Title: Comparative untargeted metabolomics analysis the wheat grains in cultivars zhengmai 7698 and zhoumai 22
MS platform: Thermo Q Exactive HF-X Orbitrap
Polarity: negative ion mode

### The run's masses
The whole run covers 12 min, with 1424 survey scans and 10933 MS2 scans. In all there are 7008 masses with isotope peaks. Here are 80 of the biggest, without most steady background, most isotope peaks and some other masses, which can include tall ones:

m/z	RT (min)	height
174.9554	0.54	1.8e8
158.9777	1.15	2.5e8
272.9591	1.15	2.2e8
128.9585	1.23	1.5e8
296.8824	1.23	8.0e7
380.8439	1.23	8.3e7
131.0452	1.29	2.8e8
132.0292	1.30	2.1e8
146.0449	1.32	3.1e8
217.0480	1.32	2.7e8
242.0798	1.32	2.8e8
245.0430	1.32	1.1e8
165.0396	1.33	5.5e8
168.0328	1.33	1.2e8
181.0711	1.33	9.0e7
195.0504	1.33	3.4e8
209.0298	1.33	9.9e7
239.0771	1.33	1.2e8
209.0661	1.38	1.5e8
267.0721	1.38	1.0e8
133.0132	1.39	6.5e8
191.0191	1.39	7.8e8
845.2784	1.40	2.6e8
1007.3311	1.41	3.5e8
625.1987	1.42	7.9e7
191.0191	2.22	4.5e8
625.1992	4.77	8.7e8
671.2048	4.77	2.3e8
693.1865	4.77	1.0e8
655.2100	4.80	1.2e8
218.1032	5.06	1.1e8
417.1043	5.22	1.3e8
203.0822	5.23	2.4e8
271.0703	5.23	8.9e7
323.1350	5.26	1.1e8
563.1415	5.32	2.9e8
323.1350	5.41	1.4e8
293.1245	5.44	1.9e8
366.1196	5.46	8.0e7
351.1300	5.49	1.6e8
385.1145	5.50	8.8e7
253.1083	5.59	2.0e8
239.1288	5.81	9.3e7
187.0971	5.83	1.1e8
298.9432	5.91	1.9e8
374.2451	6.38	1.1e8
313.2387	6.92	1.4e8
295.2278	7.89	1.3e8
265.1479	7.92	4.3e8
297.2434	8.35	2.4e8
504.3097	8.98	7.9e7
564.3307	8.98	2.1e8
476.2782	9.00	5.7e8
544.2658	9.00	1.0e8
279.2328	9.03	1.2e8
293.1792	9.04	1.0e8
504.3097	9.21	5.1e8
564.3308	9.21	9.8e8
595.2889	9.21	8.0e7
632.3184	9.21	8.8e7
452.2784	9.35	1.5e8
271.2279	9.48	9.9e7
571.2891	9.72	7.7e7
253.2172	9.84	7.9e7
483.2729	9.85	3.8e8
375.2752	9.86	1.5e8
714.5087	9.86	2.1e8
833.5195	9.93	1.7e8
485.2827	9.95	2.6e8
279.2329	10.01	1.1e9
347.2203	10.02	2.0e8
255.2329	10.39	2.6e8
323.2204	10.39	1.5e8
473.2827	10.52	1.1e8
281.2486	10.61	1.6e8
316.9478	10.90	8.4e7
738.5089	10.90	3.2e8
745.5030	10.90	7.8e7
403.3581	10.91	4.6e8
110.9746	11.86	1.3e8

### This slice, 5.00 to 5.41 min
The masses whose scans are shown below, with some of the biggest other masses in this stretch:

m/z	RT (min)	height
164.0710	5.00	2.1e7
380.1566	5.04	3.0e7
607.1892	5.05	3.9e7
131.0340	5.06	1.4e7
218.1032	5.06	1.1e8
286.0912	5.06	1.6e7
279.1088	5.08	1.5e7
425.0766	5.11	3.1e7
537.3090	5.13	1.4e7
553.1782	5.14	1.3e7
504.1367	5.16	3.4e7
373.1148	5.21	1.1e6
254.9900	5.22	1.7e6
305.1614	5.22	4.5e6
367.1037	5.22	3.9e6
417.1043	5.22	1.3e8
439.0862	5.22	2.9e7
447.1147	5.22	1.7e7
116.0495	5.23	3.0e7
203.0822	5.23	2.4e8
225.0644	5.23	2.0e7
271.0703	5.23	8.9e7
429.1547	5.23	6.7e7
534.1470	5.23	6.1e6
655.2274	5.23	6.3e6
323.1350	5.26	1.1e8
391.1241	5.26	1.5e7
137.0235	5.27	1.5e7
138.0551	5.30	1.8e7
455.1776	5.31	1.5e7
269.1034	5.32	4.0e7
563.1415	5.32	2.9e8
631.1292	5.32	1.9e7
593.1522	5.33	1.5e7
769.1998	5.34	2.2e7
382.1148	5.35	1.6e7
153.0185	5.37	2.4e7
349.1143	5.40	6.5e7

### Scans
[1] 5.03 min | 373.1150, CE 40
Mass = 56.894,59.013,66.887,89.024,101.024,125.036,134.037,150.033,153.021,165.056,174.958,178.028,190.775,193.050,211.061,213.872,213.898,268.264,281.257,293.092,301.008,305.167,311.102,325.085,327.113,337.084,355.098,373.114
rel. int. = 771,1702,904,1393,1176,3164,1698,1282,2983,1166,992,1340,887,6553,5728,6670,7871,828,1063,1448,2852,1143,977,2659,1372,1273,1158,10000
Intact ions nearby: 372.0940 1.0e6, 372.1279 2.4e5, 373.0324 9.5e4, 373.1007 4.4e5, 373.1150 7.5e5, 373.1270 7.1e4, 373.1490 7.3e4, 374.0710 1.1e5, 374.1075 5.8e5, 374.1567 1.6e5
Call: Composition C16H21O10-; not identified further. This scan alone may not settle the call.

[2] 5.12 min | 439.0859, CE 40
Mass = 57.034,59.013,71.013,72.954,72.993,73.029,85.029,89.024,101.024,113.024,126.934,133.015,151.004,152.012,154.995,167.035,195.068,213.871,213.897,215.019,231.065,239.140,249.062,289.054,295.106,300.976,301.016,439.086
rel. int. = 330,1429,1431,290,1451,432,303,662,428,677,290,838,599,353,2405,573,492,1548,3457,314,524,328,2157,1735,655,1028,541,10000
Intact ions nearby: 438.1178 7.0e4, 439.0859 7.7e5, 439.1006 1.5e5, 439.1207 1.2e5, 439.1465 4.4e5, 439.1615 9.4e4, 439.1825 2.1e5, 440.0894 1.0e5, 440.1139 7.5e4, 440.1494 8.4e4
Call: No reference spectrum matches. Formula: undetermined. The spectrum may be mixed.

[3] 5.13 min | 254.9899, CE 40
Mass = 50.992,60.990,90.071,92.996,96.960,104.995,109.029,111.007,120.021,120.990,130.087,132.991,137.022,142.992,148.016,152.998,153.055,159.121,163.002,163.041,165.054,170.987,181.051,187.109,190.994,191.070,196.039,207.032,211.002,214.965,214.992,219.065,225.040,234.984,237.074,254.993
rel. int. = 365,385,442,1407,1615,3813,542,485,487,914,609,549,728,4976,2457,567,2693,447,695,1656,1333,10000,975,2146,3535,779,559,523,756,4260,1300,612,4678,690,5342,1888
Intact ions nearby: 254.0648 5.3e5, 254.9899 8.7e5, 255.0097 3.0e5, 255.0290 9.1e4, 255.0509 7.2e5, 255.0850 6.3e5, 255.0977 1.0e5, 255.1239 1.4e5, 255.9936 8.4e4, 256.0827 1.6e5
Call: Tentative composition C6H2F7O3-. The spectrum may be mixed.

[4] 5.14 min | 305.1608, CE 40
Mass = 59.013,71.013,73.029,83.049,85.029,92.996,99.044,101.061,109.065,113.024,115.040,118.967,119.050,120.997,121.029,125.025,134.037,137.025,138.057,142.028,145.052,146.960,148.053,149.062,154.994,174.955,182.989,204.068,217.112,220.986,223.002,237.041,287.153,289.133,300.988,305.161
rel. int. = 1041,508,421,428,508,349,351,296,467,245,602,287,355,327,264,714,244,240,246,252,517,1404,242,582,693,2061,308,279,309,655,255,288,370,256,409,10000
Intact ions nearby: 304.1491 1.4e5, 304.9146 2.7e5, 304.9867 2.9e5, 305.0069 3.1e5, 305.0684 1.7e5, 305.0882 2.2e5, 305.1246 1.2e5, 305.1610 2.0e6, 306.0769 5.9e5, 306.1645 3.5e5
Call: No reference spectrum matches. Formula: undetermined.

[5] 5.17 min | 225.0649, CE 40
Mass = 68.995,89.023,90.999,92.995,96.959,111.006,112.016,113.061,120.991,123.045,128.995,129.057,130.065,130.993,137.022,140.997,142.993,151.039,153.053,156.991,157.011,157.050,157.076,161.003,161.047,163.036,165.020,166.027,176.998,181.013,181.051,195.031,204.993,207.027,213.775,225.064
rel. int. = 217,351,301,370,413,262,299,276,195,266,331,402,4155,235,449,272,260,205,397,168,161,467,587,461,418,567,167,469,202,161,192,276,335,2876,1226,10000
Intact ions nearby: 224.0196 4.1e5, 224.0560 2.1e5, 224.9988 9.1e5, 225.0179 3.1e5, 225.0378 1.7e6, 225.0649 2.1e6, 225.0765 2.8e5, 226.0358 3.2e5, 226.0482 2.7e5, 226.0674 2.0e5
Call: Likely Tryptophan, NC(Cc1c[nH]c2ccccc12)C(=O)O (C11H12N2O2, [M+Na-2H]-). Likely class: Indoles and derivatives. This ion alone may not settle the call. The spectrum may be mixed.
Annotated peaks: 68.995 = CH2NaO2-; 92.995 = C3H2NaO2-; 123.045 = C7H7O2-; 130.065 = C9H8N- (piece *Cc1c[nH]c2ccccc12); 157.050 = C8H8NNaO-•; 157.076 = C10H9N2- (piece *C(N)Cc1c[nH]c2ccccc12); 161.047 = C9H7NO2-•; 166.027 = C9H5NNaO- (loss of C2H5NO); 225.064 = C11H10N2NaO2- precursor

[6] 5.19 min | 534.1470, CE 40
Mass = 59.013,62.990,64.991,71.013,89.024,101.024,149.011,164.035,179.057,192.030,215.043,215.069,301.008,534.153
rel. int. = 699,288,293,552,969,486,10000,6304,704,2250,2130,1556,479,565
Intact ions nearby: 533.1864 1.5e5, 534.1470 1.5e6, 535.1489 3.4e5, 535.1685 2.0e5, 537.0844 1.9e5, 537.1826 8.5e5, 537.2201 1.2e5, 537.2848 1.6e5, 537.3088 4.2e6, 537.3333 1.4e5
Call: Composition C21H28NO15-; not identified further. Likely class: Benzoxazines.
Annotated peaks: 59.013 = C2H3O2-; 71.013 = C3H3O2-; 89.024 = C3H5O3-; 101.024 = C4H5O3-; 164.035 = C8H6NO3-; 215.043 = C8H9NO6-•; 215.069 = C13H11O3-

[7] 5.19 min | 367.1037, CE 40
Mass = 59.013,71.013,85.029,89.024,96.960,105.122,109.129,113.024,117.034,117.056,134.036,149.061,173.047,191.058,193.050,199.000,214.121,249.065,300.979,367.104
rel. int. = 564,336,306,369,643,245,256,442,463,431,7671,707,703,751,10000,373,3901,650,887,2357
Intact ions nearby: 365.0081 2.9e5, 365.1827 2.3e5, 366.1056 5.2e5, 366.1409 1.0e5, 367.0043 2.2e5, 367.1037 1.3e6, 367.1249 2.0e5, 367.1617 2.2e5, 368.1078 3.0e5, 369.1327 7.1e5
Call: Composition C17H19O9-; not identified further. Likely class: Organooxygen compounds.
Annotated peaks: 59.013 = C2H3O2-; 113.024 = C5H5O3-; 117.034 = C8H5O-; 134.036 = C8H6O2-•; 193.050 = C10H9O4-; 367.104 = C17H19O9- precursor

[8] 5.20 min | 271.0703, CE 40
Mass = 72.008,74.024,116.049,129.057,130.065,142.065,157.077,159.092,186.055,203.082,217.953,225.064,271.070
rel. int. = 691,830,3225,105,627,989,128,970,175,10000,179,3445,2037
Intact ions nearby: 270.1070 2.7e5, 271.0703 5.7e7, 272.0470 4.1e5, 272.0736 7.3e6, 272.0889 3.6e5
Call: Appears at about the same time as scan 5, and the two masses fit one molecule, C11H12N2O2, as [M+Na-2H]- there and [M-H+HCOONa]- here. The ion is then C12H12N2NaO4-.
Annotated peaks: 72.008 = C2H2NO2-; 74.024 = C2H4NO2-; 116.049 = C8H6N-; 130.065 = C9H8N-; 142.065 = C10H8N-; 159.092 = C10H11N2-; 203.082 = C11H11N2O2- (loss of CHNaO2); 271.070 = C12H12N2NaO4- precursor

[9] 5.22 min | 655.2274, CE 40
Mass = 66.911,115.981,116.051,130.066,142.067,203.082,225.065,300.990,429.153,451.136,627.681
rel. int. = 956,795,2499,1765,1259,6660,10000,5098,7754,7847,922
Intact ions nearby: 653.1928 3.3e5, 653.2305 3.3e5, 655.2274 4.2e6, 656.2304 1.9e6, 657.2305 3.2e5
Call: Ion C34H37F2N2O7S-; neutral C34H38F2N2O7S, RDBE 16; structure open.
Annotated peaks: 115.981 = C3H2NO2S-; 225.065 = C13H9N2O2-

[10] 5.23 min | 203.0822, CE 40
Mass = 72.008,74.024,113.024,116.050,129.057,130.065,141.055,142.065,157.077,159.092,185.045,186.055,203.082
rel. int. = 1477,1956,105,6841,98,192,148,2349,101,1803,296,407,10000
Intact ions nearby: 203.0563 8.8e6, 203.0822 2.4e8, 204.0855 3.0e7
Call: Comes out with scan 5, and the two masses fit one molecule, C11H12N2O2, as [M+Na-2H]- there and [M-H]- here. Putatively Tryptophan (C11H12N2O2, [M-H]-): NC(Cc1c[nH]c2ccccc12)C(=O)O.
Annotated peaks: 72.008 = C2H2NO2-; 74.024 = C2H4NO2- glycinate; 116.050 = C8H6N- (piece *c1c[nH]c2ccccc12); 130.065 = C9H8N- (piece *Cc1c[nH]c2ccccc12); 142.065 = C10H8N- (loss of CH3NO2); 157.077 = C10H9N2- (loss of CH2O2); 159.092 = C10H11N2- (loss of CO2); 186.055 = C11H8NO2- (loss of NH3); 203.082 = C11H11N2O2- precursor

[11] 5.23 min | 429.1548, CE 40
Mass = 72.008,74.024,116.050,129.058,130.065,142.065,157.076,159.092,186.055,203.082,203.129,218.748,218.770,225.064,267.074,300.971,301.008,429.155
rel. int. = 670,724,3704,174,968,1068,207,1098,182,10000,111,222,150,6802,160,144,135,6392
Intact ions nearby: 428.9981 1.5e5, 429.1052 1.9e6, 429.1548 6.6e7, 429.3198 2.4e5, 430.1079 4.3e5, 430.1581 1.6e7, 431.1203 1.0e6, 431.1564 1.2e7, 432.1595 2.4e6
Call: Appears at about the same time as scan 5, and together they fit one molecule, C11H12N2O2, as [M+Na-2H]- there and [2M+Na-2H]- here. [2M+Na-2H]-, C11H12N2O2, NC(Cc1c[nH]c2ccccc12)C(=O)O, Tryptophan [level 2].
Annotated peaks: 72.008 = C2H2NO2-; 116.050 = C8H6N- (piece *c1c[nH]c2ccccc12); 130.065 = C9H8N- (piece *Cc1c[nH]c2ccccc12); 142.065 = C10H8N-; 159.092 = C10H11N2- (piece *C(N)Cc1c[nH]c2ccccc12); 429.155 = C22H22N4NaO4- precursor

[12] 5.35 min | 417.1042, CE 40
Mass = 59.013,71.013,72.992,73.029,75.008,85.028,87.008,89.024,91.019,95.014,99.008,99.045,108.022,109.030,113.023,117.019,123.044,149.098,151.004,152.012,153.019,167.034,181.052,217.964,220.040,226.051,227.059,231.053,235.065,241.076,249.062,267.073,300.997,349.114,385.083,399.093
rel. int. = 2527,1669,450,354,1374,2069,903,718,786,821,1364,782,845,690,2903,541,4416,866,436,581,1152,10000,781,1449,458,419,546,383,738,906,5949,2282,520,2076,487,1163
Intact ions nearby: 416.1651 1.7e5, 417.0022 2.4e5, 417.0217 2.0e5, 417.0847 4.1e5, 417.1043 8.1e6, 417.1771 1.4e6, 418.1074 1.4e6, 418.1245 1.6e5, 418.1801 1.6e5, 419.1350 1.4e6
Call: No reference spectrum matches. Tentative formulas, best first: C18H17N4O8-, score 0.13.

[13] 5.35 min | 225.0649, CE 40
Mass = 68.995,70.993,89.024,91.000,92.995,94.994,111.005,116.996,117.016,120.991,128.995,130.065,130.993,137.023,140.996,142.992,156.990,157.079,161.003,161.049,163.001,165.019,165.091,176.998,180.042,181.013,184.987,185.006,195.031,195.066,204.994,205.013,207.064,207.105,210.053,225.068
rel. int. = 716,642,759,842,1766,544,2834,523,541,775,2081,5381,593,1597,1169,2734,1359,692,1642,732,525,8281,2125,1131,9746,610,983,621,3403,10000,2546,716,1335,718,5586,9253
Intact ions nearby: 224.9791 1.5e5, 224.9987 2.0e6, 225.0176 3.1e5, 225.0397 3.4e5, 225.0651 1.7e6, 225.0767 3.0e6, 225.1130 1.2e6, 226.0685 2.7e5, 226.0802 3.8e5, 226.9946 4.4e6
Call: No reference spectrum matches. Formula: undetermined. Precursor loses CH3NO to 180.042. The spectrum may be mixed.

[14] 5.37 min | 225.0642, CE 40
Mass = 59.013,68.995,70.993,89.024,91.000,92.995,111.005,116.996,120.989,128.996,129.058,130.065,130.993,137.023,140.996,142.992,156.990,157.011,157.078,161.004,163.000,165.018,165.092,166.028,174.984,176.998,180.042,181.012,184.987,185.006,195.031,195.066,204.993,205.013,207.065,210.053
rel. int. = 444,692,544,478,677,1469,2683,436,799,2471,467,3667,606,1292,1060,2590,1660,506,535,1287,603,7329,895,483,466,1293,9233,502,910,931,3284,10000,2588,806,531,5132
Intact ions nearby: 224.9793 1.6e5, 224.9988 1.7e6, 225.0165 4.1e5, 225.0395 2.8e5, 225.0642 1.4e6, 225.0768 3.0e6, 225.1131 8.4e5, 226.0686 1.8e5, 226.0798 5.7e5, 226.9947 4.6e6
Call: Tentative composition C11H10N2NaO2-. This ion alone may not settle the call. The spectrum may be mixed.

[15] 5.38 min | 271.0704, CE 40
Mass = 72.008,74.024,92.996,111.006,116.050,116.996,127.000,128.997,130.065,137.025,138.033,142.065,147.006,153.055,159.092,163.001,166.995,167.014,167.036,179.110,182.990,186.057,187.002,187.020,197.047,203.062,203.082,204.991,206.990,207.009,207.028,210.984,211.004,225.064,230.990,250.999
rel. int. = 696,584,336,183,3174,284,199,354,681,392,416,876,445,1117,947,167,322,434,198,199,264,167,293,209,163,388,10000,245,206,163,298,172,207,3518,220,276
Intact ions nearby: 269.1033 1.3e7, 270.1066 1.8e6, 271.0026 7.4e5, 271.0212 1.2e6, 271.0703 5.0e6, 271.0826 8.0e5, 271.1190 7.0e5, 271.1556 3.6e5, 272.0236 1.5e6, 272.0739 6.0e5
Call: This mass peaks at the same time as that of scan 5, and the two masses fit one molecule, C11H12N2O2, as [M+Na-2H]- there and [M-H+HCOONa]- here. That would make the ion C12H12N2NaO4-.
Annotated peaks: 72.008 = C2H2NO2-; 74.024 = C2H4NO2-; 116.050 = C8H6N-; 130.065 = C9H8N-; 142.065 = C10H8N-; 147.006 = C6H4NaO3-; 153.055 = C8H9O3-; 159.092 = C10H11N2-; 203.082 = C11H11N2O2- (loss of CHNaO2)

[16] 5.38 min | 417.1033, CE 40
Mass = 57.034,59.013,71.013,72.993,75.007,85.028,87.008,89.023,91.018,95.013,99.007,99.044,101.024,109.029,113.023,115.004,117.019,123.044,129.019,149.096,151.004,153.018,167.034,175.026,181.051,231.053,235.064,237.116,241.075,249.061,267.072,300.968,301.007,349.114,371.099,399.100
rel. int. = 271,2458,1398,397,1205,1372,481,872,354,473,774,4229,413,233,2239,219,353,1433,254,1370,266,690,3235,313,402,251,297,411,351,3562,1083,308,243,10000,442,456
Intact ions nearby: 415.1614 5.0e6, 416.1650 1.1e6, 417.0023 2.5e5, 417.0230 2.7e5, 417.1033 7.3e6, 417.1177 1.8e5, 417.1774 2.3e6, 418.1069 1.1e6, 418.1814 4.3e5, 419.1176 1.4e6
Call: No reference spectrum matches. Formula: undetermined.

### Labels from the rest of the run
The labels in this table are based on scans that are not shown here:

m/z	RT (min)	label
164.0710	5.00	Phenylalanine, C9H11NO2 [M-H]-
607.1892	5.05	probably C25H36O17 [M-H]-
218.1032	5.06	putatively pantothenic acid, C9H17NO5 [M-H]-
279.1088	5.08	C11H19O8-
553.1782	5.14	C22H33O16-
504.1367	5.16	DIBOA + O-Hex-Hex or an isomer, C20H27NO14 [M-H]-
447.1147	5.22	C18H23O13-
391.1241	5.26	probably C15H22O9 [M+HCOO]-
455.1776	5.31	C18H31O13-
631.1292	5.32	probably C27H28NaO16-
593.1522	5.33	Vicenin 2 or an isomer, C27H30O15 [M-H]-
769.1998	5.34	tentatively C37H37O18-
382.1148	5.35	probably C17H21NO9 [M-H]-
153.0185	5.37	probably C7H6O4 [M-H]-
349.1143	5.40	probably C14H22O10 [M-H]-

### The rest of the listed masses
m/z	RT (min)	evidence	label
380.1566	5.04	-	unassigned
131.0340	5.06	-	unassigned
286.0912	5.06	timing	probably [M-H+HCOONa]- of the molecule that gives 218.1032 (putatively pantothenic acid)
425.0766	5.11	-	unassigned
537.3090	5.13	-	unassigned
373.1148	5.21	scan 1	probably C16H21O10-
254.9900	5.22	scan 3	tentatively C6H2F7O3- (the spectrum may be mixed)
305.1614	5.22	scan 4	unassigned
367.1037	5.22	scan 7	C17H19O9-
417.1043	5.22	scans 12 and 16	unassigned
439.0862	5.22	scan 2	unassigned
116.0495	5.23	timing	probably an in-source fragment of the molecule that gives 203.0822 (putatively Tryptophan)
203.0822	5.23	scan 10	putatively Tryptophan, C11H12N2O2 [M-H]-
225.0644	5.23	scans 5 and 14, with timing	probably [M+Na-2H]- of the molecule that gives 203.0822 (putatively Tryptophan)
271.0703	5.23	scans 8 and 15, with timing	probably [M-H+HCOONa]- of the molecule that gives 203.0822 (putatively Tryptophan)
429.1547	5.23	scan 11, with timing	probably [2M+Na-2H]- of the molecule that gives 203.0822 (putatively Tryptophan)
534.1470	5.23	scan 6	C21H28NO15-
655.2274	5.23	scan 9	C34H37F2N2O7S-
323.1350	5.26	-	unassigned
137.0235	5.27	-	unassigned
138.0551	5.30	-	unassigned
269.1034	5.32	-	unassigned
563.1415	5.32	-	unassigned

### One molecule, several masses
- At 5.06 min, 2 masses probably come from one molecule, putatively pantothenic acid (C9H17NO5): 218.1032 [M-H]- and 286.0912 [M-H+HCOONa]-.
- At 5.23 min, 5 masses probably come from one molecule, putatively Tryptophan (C11H12N2O2): 203.0822 [M-H]-, 225.0644 [M+Na-2H]-, 271.0703 [M-H+HCOONa]-, 429.1547 [2M+Na-2H]- and 116.0495 fragment.